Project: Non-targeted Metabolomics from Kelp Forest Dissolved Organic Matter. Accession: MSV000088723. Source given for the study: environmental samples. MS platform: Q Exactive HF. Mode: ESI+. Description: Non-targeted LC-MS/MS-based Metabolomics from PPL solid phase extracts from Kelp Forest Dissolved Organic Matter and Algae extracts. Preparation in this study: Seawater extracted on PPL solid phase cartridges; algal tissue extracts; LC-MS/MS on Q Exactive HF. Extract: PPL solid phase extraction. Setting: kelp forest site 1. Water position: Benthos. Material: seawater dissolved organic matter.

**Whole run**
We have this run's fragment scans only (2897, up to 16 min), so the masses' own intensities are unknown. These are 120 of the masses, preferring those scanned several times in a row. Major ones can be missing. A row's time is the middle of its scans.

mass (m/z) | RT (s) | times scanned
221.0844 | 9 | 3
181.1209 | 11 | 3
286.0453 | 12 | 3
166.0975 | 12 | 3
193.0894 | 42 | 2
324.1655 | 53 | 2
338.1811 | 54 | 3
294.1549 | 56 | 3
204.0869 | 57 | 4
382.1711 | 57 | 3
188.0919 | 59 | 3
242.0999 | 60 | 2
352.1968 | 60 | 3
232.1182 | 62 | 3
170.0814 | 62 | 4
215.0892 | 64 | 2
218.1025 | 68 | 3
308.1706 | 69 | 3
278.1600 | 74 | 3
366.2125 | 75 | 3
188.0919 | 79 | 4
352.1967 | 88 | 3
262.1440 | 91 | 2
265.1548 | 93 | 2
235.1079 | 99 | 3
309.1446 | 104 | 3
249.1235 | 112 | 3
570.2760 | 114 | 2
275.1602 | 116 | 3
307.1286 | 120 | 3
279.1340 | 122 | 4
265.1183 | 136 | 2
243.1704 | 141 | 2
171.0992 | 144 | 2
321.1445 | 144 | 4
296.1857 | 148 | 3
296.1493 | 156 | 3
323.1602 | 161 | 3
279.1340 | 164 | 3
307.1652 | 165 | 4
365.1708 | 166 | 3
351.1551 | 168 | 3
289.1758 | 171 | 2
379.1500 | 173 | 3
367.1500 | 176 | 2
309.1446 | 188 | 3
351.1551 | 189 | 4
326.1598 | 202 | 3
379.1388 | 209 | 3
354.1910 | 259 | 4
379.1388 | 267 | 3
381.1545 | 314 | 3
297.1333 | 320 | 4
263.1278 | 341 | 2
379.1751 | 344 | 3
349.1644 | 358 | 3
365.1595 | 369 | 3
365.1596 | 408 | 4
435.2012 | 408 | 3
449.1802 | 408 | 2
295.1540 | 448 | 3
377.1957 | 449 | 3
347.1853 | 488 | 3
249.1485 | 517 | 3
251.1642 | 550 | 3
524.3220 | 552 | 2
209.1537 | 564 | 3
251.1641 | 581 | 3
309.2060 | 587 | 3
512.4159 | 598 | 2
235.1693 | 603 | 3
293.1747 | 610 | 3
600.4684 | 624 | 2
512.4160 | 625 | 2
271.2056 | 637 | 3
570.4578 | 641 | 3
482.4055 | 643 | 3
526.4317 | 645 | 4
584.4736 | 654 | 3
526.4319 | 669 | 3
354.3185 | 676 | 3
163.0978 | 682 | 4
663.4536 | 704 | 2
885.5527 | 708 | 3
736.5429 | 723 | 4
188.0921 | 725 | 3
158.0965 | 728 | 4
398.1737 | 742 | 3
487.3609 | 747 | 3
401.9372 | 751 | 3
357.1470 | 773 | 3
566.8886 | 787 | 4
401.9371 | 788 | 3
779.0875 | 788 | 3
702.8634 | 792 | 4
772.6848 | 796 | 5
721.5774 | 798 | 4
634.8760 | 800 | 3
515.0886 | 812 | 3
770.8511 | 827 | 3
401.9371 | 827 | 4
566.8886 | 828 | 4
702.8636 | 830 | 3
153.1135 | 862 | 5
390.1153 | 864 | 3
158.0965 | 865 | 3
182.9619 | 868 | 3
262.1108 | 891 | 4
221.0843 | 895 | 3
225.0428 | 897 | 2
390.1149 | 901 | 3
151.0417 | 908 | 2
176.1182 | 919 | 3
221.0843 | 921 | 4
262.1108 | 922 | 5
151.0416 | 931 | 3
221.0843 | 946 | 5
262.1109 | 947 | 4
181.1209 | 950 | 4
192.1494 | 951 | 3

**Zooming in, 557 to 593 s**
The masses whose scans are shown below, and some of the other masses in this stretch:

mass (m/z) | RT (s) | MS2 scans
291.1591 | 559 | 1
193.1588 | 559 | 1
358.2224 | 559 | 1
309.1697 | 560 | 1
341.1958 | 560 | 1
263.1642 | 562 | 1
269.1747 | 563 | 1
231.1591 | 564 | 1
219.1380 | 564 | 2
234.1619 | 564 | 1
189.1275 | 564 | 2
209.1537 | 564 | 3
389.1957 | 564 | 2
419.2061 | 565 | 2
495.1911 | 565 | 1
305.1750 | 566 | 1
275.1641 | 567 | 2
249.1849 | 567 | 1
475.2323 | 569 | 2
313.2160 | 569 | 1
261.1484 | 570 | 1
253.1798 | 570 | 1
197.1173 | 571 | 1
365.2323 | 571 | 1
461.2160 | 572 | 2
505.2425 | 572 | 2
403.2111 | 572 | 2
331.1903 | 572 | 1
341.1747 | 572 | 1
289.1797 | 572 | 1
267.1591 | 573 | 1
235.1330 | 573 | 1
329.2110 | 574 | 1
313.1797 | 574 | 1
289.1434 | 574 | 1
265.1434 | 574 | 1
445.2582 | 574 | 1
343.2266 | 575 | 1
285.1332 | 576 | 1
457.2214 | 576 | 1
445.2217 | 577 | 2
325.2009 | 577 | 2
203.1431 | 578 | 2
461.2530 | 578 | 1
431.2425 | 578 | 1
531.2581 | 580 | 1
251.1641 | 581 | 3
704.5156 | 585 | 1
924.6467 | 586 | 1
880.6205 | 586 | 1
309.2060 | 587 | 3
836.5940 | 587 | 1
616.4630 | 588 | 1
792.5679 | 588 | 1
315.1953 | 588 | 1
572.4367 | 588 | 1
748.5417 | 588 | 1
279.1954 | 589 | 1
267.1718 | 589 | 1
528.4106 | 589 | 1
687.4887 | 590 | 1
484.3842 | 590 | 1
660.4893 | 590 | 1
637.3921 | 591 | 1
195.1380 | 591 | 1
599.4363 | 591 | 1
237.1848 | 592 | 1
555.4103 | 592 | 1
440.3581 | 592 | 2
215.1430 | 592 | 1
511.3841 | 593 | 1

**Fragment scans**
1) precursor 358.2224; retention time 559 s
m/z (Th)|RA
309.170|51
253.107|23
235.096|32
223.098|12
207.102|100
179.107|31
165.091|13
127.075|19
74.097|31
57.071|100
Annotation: Composition C18H32NO6+; not identified further.
Peak assignments:
- 57.071: C4H9+
- 127.075: C7H11O2+
- 165.091: C10H13O2+ (C8H19NO4 lost)
- 179.107: C11H15O2+ (C7H17NO4 lost)
- 309.170: C17H25O5+

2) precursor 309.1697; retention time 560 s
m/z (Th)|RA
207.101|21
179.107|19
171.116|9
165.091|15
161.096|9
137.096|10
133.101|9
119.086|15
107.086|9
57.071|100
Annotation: C17H25O5+; most likely C17H24O5 as [M+H]+. No structure assigned.
Peak assignments:
- 57.071: C4H9+
- 107.086: C8H11+
- 119.086: C9H11+ (C8H14O5 lost)
- 133.101: C10H13+ (C7H12O5 lost)
- 137.096: C9H13O+ (C8H12O4 lost)
- 161.096: C11H13O+ (C6H12O4 lost)
- 165.091: C10H13O2+ (C7H12O3 lost)
- 171.116: C13H15+ (C4H10O5 lost)
- 179.107: C11H15O2+ (C6H10O3 lost)

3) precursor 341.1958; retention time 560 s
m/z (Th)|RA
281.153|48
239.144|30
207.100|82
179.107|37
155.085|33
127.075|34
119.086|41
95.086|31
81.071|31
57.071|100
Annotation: Best ion formula, uncertain: C18H29O6+.
Peak assignments:
- 57.071: C4H9+
- 81.071: C6H9+
- 95.086: C7H11+
- 119.086: C9H11+
- 127.075: C7H11O2+
- 155.085: C12H11+
- 179.107: C11H15O2+ (C7H14O4 lost)
- 239.144: C17H19O+

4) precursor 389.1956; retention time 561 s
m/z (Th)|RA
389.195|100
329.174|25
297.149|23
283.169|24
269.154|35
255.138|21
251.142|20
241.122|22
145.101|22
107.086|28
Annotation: [M+H]+ of C22H28O6, probably Quassin, COC1=CC(C)C2CC3OC(=O)CC4C(C)=C(OC)C(=O)C(C2(C)C1=O)C34C.
Peak assignments:
- 107.086: C8H11+
- 145.101: C11H13+
- 241.122: C16H17O2+ (C6H12O4 lost)
- 255.138: C17H19O2+ (C5H10O4 lost)
- 269.154: C18H21O2+ (C4H8O4 lost)
- 283.169: C19H23O2+ (C3H6O4 lost)
- 297.149: C19H21O3+ (C3H8O3 lost)
- 389.195: C22H29O6+ precursor
Chance of each structure for C22H28O6 [M+H]+:
- Quassin, COC1=CC(C)C2CC3OC(=O)CC4C(C)=C(OC)C(=O)C(C2(C)C1=O)C34C 0.80
- COC1=CC(C)C2CC3OC(=O)C=C4C(C)C5OCOC5C(C43C)C2(C)C1=O 0.04
- other 0.16

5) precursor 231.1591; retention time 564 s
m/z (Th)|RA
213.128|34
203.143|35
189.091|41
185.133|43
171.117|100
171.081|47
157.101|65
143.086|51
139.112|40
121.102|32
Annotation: Composition C12H23O4+; not identified further. Another ion of the same compound would help confirm this.

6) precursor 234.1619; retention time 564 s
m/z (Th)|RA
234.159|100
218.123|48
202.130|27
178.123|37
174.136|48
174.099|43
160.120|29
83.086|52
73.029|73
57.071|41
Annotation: Best ion formula, uncertain: C12H25ClNO+. A better scan would help confirm this.

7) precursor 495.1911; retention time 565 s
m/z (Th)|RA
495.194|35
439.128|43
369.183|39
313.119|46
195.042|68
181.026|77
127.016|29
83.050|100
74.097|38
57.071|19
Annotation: Likely metal adduct ion. A better scan would help confirm this.

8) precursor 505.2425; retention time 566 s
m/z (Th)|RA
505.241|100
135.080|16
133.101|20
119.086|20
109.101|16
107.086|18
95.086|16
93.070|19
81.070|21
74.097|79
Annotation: Small ions: 119.086 C9H11+, 109.101 C8H13+, 107.086 C8H11+, 95.086 C7H11+, 93.070 C7H9+, 81.070 C6H9+, 74.097 C4H12N+.

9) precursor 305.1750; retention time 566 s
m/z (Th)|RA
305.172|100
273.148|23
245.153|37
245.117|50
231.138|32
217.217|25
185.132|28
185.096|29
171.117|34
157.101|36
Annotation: Small ions: 171.117 C13H15+, 157.101 C12H13+.

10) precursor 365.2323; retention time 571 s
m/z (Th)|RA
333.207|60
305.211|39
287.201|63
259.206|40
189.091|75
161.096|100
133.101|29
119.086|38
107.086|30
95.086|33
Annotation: C21H33O5+; most likely C21H32O5 as [M+H]+. No structure assigned.
Peak assignments:
- 95.086: C7H11+
- 107.086: C8H11+
- 119.086: C9H11+
- 133.101: C10H13+
- 161.096: C11H13O+
- 189.091: C12H13O2+ (C9H20O3 lost)
- 259.206: C18H27O+ (C3H6O4 lost)
- 287.201: C19H27O2+ (C2H6O3 lost)
- 305.211: C19H29O3+ (C2H4O2 lost)
- 333.207: C20H29O4+ (CH4O lost)

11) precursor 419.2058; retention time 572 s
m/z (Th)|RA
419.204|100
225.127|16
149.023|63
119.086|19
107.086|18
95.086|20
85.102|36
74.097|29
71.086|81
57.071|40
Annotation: Small ions: 149.023 C8H5O3+, 119.086 C9H11+, 107.086 C8H11+, 95.086 C7H11+, 85.102 C6H13+, 74.097 C4H12N+. Possible markers: 149.023 (phthalate).

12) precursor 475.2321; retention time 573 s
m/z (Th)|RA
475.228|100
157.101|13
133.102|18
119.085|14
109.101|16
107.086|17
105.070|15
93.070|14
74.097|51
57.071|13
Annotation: Small ions: 133.102 C10H13+, 119.085 C9H11+, 109.101 C8H13+, 107.086 C8H11+, 105.070 C8H9+, 93.070 C7H9+, 74.097 C4H12N+.

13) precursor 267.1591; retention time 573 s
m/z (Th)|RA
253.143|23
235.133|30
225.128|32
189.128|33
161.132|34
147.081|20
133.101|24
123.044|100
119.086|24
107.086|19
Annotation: C15H23O4+; most likely C15H22O4 as [M+H]+. No structure assigned.
Peak assignments:
- 107.086: C8H11+ (C7H12O4 lost)
- 119.086: C9H11+ (C6H12O4 lost)
- 123.044: C7H7O2+ (C8H16O2 lost)
- 133.101: C10H13+ (C5H10O4 lost)
- 147.081: C10H11O+ (C5H12O3 lost)
- 161.132: C12H17+ (C3H6O4 lost)
- 189.128: C13H17O+ (C2H6O3 lost)
- 235.133: C14H19O3+ (CH4O lost)

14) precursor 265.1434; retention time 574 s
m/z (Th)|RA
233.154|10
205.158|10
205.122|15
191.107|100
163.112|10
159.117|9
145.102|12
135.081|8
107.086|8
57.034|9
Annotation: C15H21O4+; most likely C15H20O4 as [M+H]+. No structure assigned.
Peak assignments:
- 57.034: C3H5O+
- 107.086: C8H11+ (C7H10O4 lost)
- 135.081: C9H11O+ (C6H10O3 lost)
- 145.102: C11H13+ (C4H8O4 lost)
- 159.117: C12H15+ (C3H6O4 lost)
- 163.112: C11H15O+ (C4H6O3 lost)
- 191.107: C12H15O2+ (C3H6O2 lost)
- 205.122: C13H17O2+ (C2H4O2 lost)

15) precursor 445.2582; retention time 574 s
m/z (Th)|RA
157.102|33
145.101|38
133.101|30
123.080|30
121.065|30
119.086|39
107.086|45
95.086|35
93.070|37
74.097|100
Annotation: Best ion formula, uncertain: C26H37O6+.
Peak assignments:
- 93.070: C7H9+
- 95.086: C7H11+
- 107.086: C8H11+
- 119.086: C9H11+
- 121.065: C8H9O+
- 123.080: C8H11O+
- 133.101: C10H13+
- 145.101: C11H13+
- 157.102: C12H13+

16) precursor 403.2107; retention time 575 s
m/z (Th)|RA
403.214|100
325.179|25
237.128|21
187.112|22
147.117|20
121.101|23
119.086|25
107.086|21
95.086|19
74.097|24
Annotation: Best ion formula, uncertain: C23H31O6+. A better scan would help confirm this.
Peak assignments:
- 95.086: C7H11+
- 107.086: C8H11+
- 119.086: C9H11+
- 121.101: C9H13+
- 147.117: C11H15+
- 187.112: C13H15O+
- 237.128: C17H17O+ (C6H14O5 lost)
- 403.214: C23H31O6+ precursor

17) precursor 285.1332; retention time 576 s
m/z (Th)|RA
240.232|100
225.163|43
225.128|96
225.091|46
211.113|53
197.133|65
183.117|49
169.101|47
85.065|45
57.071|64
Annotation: Best ion formula, uncertain: C14H21O6+.

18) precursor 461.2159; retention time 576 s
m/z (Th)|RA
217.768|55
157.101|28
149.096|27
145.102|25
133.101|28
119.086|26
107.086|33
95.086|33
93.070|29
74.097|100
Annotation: Small ions: 149.096 C10H13O+, 145.102 C11H13+, 133.101 C10H13+, 119.086 C9H11+, 107.086 C8H11+, 95.086 C7H11+, 93.070 C7H9+.

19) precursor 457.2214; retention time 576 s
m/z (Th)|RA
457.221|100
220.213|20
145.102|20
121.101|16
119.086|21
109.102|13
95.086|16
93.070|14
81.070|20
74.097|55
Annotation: Best ion formula, uncertain: C26H33O7+. Another ion of the same compound would help confirm this.
Peak assignments:
- 81.070: C6H9+
- 93.070: C7H9+
- 95.086: C7H11+
- 109.102: C8H13+
- 119.086: C9H11+
- 121.101: C9H13+
- 145.102: C11H13+
- 457.221: C26H33O7+ precursor

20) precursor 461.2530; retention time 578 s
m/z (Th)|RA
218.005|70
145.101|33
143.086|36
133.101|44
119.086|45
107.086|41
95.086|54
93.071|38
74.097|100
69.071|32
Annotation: Best ion formula, uncertain: C26H37O7+.
Peak assignments:
- 69.071: C5H9+
- 93.071: C7H9+
- 95.086: C7H11+
- 107.086: C8H11+
- 119.086: C9H11+
- 133.101: C10H13+
- 143.086: C11H11+
- 145.101: C11H13+

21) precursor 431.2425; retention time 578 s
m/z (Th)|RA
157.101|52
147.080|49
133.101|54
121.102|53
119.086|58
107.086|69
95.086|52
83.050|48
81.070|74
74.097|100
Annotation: Best ion formula, uncertain: C25H35O6+.
Peak assignments:
- 81.070: C6H9+
- 83.050: C5H7O+
- 95.086: C7H11+
- 107.086: C8H11+
- 119.086: C9H11+
- 121.102: C9H13+
- 133.101: C10H13+
- 147.080: C10H11O+
- 157.101: C12H13+

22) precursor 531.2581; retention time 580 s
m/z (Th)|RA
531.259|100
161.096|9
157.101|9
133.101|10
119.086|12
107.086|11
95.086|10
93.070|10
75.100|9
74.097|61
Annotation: Small ions: 157.101 C12H13+, 133.101 C10H13+, 119.086 C9H11+, 107.086 C8H11+, 95.086 C7H11+, 93.070 C7H9+, 74.097 C4H12N+.

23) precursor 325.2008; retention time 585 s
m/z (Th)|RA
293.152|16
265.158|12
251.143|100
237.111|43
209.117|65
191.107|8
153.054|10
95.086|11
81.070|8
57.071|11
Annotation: Best ion formula, uncertain: C18H29O5+. A better scan would help confirm this.

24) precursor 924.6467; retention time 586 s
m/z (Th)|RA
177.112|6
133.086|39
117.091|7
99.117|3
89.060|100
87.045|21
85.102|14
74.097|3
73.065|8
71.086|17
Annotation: Tentatively CCCCCCCCCCOCCOCCOCCOCCOCCOCCOCCOCCOCCOCCOCCOCCOCCOCCOCCOCCOCCO or a related isomer (C44H90O18, [M+NH4]+).
Peak assignments:
- 71.086: C5H11+
- 73.065: C4H9O+
- 85.102: C6H13+
- 87.045: C4H7O2+
- 89.060: C4H9O2+
- 117.091: C6H13O2+
- 133.086: C6H13O3+
- 177.112: C8H17O4+
Chance of each structure for C44H90O18 [M+NH4]+:
- CCCCCCCCCCOCCOCCOCCOCCOCCOCCOCCOCCOCCOCCOCCOCCOCCOCCOCCOCCOCCO 0.41
- other 0.59

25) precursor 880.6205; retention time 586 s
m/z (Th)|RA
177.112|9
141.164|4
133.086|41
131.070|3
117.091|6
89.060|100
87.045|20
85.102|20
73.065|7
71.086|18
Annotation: C42H90NO17+; most likely C42H86O17 as [M+NH4]+. No structure assigned.
Peak assignments:
- 71.086: C5H11+
- 73.065: C4H9O+
- 85.102: C6H13+
- 87.045: C4H7O2+
- 89.060: C4H9O2+
- 117.091: C6H13O2+
- 133.086: C6H13O3+
- 141.164: C10H21+
- 177.112: C8H17O4+
Chance of each structure for C42H86O17 [M+NH4]+:
- CCCCCCCCCCOCCOCCOCCOCCOCCOCCOCCOCCOCCOCCOCCOCCOCCOCCOCCOCCO 0.47
- other 0.53

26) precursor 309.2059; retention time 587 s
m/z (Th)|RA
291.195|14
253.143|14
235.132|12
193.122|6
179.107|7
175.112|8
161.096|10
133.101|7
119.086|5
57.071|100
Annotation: C18H29O4+; most likely C18H28O4 as [M+H]+. No structure assigned.
Peak assignments:
- 57.071: C4H9+
- 119.086: C9H11+ (C9H18O4 lost)
- 133.101: C10H13+ (C8H16O4 lost)
- 161.096: C11H13O+ (C7H16O3 lost)
- 175.112: C12H15O+ (C6H14O3 lost)
- 179.107: C11H15O2+ (C7H14O2 lost)
- 193.122: C12H17O2+ (C6H12O2 lost)
- 253.143: C14H21O4+ (C4H8 lost)
- 291.195: C18H27O3+ (H2O lost)

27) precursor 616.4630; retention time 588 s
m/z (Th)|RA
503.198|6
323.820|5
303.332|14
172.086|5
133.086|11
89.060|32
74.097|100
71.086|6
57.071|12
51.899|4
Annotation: Best ion formula, uncertain: C30H66NO11+.
Peak assignments:
- 57.071: C4H9+
- 71.086: C5H11+
- 89.060: C4H9O2+
- 133.086: C6H13O3+

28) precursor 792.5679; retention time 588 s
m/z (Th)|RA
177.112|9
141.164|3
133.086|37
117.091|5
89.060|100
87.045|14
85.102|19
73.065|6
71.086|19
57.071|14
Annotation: Likely CCCCCCCCCCOCCOCCOCCOCCOCCOCCOCCOCCOCCOCCOCCOCCOCCOCCO or a close isomer (C38H78O15, [M+NH4]+).
Peak assignments:
- 57.071: C4H9+
- 71.086: C5H11+
- 73.065: C4H9O+
- 85.102: C6H13+
- 87.045: C4H7O2+
- 89.060: C4H9O2+
- 117.091: C6H13O2+
- 133.086: C6H13O3+
- 177.112: C8H17O4+

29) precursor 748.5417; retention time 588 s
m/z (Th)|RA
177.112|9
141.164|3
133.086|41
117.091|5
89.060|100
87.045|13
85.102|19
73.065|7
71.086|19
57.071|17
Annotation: Tentatively CCCCCCCCCCOCCOCCOCCOCCOCCOCCOCCOCCOCCOCCOCCOCCOCCO or a related isomer (C36H74O14, [M+NH4]+).
Peak assignments:
- 57.071: C4H9+
- 71.086: C5H11+
- 73.065: C4H9O+
- 85.102: C6H13+
- 87.045: C4H7O2+
- 89.060: C4H9O2+
- 117.091: C6H13O2+
- 133.086: C6H13O3+
- 177.112: C8H17O4+

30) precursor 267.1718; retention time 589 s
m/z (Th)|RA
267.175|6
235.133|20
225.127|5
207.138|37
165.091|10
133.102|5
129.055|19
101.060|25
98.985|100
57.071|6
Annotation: C12H28O4P+; most likely C12H27O4P as [M+H]+. No structure assigned.

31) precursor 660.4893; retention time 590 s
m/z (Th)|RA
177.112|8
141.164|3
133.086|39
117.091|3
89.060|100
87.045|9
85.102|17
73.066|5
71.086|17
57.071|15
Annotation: Tentatively CCCCCCCCCCOCCOCCOCCOCCOCCOCCOCCOCCOCCOCCOCCO or a related isomer (C32H66O12, [M+NH4]+). Class: Organooxygen compounds.
Peak assignments:
- 57.071: C4H9+
- 71.086: C5H11+
- 73.066: C4H9O+
- 85.102: C6H13+
- 87.045: C4H7O2+
- 89.060: C4H9O2+
- 133.086: C6H13O3+
- 177.112: C8H17O4+

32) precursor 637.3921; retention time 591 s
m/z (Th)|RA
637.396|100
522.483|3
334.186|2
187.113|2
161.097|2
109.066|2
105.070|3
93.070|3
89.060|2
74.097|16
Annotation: Best ion formula, uncertain: C30H62KO11+. Another ion of the same compound would help confirm this.

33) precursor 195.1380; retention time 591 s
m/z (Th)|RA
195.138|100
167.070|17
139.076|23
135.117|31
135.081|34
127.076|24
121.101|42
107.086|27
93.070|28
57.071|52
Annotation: C12H19O2+; most likely C12H18O2 as [M+H]+. No structure assigned. A better scan would help confirm this.
Peak assignments:
- 57.071: C4H9+ (C8H10O2 lost)
- 93.070: C7H9+ (C5H10O2 lost)
- 107.086: C8H11+ (C4H8O2 lost)
- 121.101: C9H13+ (C3H6O2 lost)
- 127.076: C7H11O2+ (C5H8 lost)
- 135.081: C9H11O+ (C3H8O lost)
- 135.117: C10H15+ (C2H4O2 lost)
- 139.076: C8H11O2+ (C4H8 lost)
- 195.138: C12H19O2+ precursor
Chance of each structure for C12H18O2 [M+H]+:
- CC(C)CC1OC(=O)C2=CCCCC21 0.18
- C=C(C)C1CC=C(C)C(OC(C)=O)C1 0.04
- other 0.78

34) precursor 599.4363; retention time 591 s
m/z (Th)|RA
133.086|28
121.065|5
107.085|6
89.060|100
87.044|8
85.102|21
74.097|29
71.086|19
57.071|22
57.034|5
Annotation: C30H63O11+; most likely C30H62O11 as [M+H]+. No structure assigned.
Peak assignments:
- 57.034: C3H5O+
- 57.071: C4H9+
- 71.086: C5H11+
- 85.102: C6H13+
- 87.044: C4H7O2+
- 89.060: C4H9O2+
- 107.085: C8H11+
- 121.065: C8H9O+
- 133.086: C6H13O3+

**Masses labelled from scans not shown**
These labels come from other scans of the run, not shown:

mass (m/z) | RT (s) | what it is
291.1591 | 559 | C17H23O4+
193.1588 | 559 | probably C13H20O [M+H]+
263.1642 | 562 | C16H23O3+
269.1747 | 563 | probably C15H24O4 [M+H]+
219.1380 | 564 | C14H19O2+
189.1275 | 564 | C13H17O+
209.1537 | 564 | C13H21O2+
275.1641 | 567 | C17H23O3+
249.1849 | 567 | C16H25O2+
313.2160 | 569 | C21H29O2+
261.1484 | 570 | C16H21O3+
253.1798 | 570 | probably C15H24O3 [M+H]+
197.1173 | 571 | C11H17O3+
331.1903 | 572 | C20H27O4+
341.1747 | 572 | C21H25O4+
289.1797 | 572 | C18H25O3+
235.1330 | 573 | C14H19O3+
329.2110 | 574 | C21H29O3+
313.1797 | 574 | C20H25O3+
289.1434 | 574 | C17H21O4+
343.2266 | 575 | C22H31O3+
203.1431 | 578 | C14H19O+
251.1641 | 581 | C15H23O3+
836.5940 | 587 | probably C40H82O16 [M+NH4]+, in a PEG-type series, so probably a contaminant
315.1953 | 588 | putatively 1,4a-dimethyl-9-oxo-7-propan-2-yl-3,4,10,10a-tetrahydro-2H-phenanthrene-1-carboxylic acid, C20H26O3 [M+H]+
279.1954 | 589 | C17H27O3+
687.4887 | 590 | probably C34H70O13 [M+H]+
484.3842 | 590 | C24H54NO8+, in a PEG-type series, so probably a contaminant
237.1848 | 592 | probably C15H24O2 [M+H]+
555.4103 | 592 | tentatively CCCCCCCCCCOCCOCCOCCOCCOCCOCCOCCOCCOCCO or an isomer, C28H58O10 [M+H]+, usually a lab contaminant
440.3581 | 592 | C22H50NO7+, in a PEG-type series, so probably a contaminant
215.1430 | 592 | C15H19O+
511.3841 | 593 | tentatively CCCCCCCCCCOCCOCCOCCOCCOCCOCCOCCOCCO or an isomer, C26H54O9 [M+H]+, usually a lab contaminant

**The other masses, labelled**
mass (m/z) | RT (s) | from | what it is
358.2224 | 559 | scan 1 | C18H32NO6+
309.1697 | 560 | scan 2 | probably C17H24O5 [M+H]+
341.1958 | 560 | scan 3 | tentatively C18H29O6+
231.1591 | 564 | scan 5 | probably C12H23O4+
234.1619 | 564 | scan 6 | tentatively C12H25ClNO+
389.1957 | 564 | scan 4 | likely Quassin, C22H28O6 [M+H]+
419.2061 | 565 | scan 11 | unlabelled
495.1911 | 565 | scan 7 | probably a metal adduct ion
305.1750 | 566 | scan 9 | unlabelled
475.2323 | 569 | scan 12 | unlabelled
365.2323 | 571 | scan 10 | probably C21H32O5 [M+H]+
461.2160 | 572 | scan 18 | unlabelled
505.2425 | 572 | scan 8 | unlabelled
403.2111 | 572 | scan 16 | tentatively C23H31O6+
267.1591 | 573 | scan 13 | probably C15H22O4 [M+H]+
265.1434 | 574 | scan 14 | probably C15H20O4 [M+H]+
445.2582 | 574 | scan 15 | tentatively C26H37O6+
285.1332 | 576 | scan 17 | tentatively C14H21O6+
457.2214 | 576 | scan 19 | tentatively C26H33O7+
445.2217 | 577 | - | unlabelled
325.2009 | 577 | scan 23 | tentatively C18H29O5+
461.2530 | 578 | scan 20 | tentatively C26H37O7+
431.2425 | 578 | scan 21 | tentatively C25H35O6+
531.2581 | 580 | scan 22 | unlabelled
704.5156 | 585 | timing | probably [M+NH4]+ of the molecule that gives 687.4887 (C34H70O13)
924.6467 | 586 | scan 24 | tentatively CCCCCCCCCCOCCOCCOCCOCCOCCOCCOCCOCCOCCOCCOCCOCCOCCOCCOCCOCCOCCO or an isomer, C44H90O18 [M+NH4]+, usually a lab contaminant
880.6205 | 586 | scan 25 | probably C42H86O17 [M+NH4]+, in a PEG-type series, so probably a contaminant
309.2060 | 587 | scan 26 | probably C18H28O4 [M+H]+
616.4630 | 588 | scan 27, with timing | probably [M+NH4]+ of the molecule that gives 599.4363 (C30H62O11)
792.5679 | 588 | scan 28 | likely CCCCCCCCCCOCCOCCOCCOCCOCCOCCOCCOCCOCCOCCOCCOCCOCCOCCO or an isomer, C38H78O15 [M+NH4]+, usually a lab contaminant
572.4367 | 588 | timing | probably [M+NH4]+ of the molecule that gives 555.4103 (tentatively CCCCCCCCCCOCCOCCOCCOCCOCCOCCOCCOCCOCCO or an isomer), usually a lab contaminant
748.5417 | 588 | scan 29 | tentatively CCCCCCCCCCOCCOCCOCCOCCOCCOCCOCCOCCOCCOCCOCCOCCOCCO or an isomer, C36H74O14 [M+NH4]+, usually a lab contaminant
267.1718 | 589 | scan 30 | probably C12H27O4P [M+H]+
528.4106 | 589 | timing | probably [M+NH4]+ of the molecule that gives 511.3841 (tentatively CCCCCCCCCCOCCOCCOCCOCCOCCOCCOCCOCCO or an isomer), usually a lab contaminant
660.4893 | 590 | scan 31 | tentatively CCCCCCCCCCOCCOCCOCCOCCOCCOCCOCCOCCOCCOCCOCCO or an isomer, C32H66O12 [M+NH4]+, usually a lab contaminant
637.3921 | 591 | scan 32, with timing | probably [M+K]+ of the molecule that gives 599.4363 (C30H62O11)
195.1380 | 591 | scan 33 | probably C12H18O2 [M+H]+
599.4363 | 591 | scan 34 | probably C30H62O11 [M+H]+

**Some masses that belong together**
- At 590 s, 2 masses probably come from one molecule, C34H70O13: 687.4887 [M+H]+ and 704.5156 [M+NH4]+.
- At 591 s, 3 masses probably come from one molecule, C30H62O11: 599.4363 [M+H]+, 616.4630 [M+NH4]+ and 637.3921 [M+K]+.
- At 592 s, 2 masses probably come from one molecule, tentatively CCCCCCCCCCOCCOCCOCCOCCOCCOCCOCCOCCOCCO or an isomer (C28H58O10), usually a lab contaminant: 555.4103 [M+H]+ and 572.4367 [M+NH4]+.
- At 593 s, 2 masses probably come from one molecule, tentatively CCCCCCCCCCOCCOCCOCCOCCOCCOCCOCCOCCO or an isomer (C26H54O9), usually a lab contaminant: 511.3841 [M+H]+ and 528.4106 [M+NH4]+.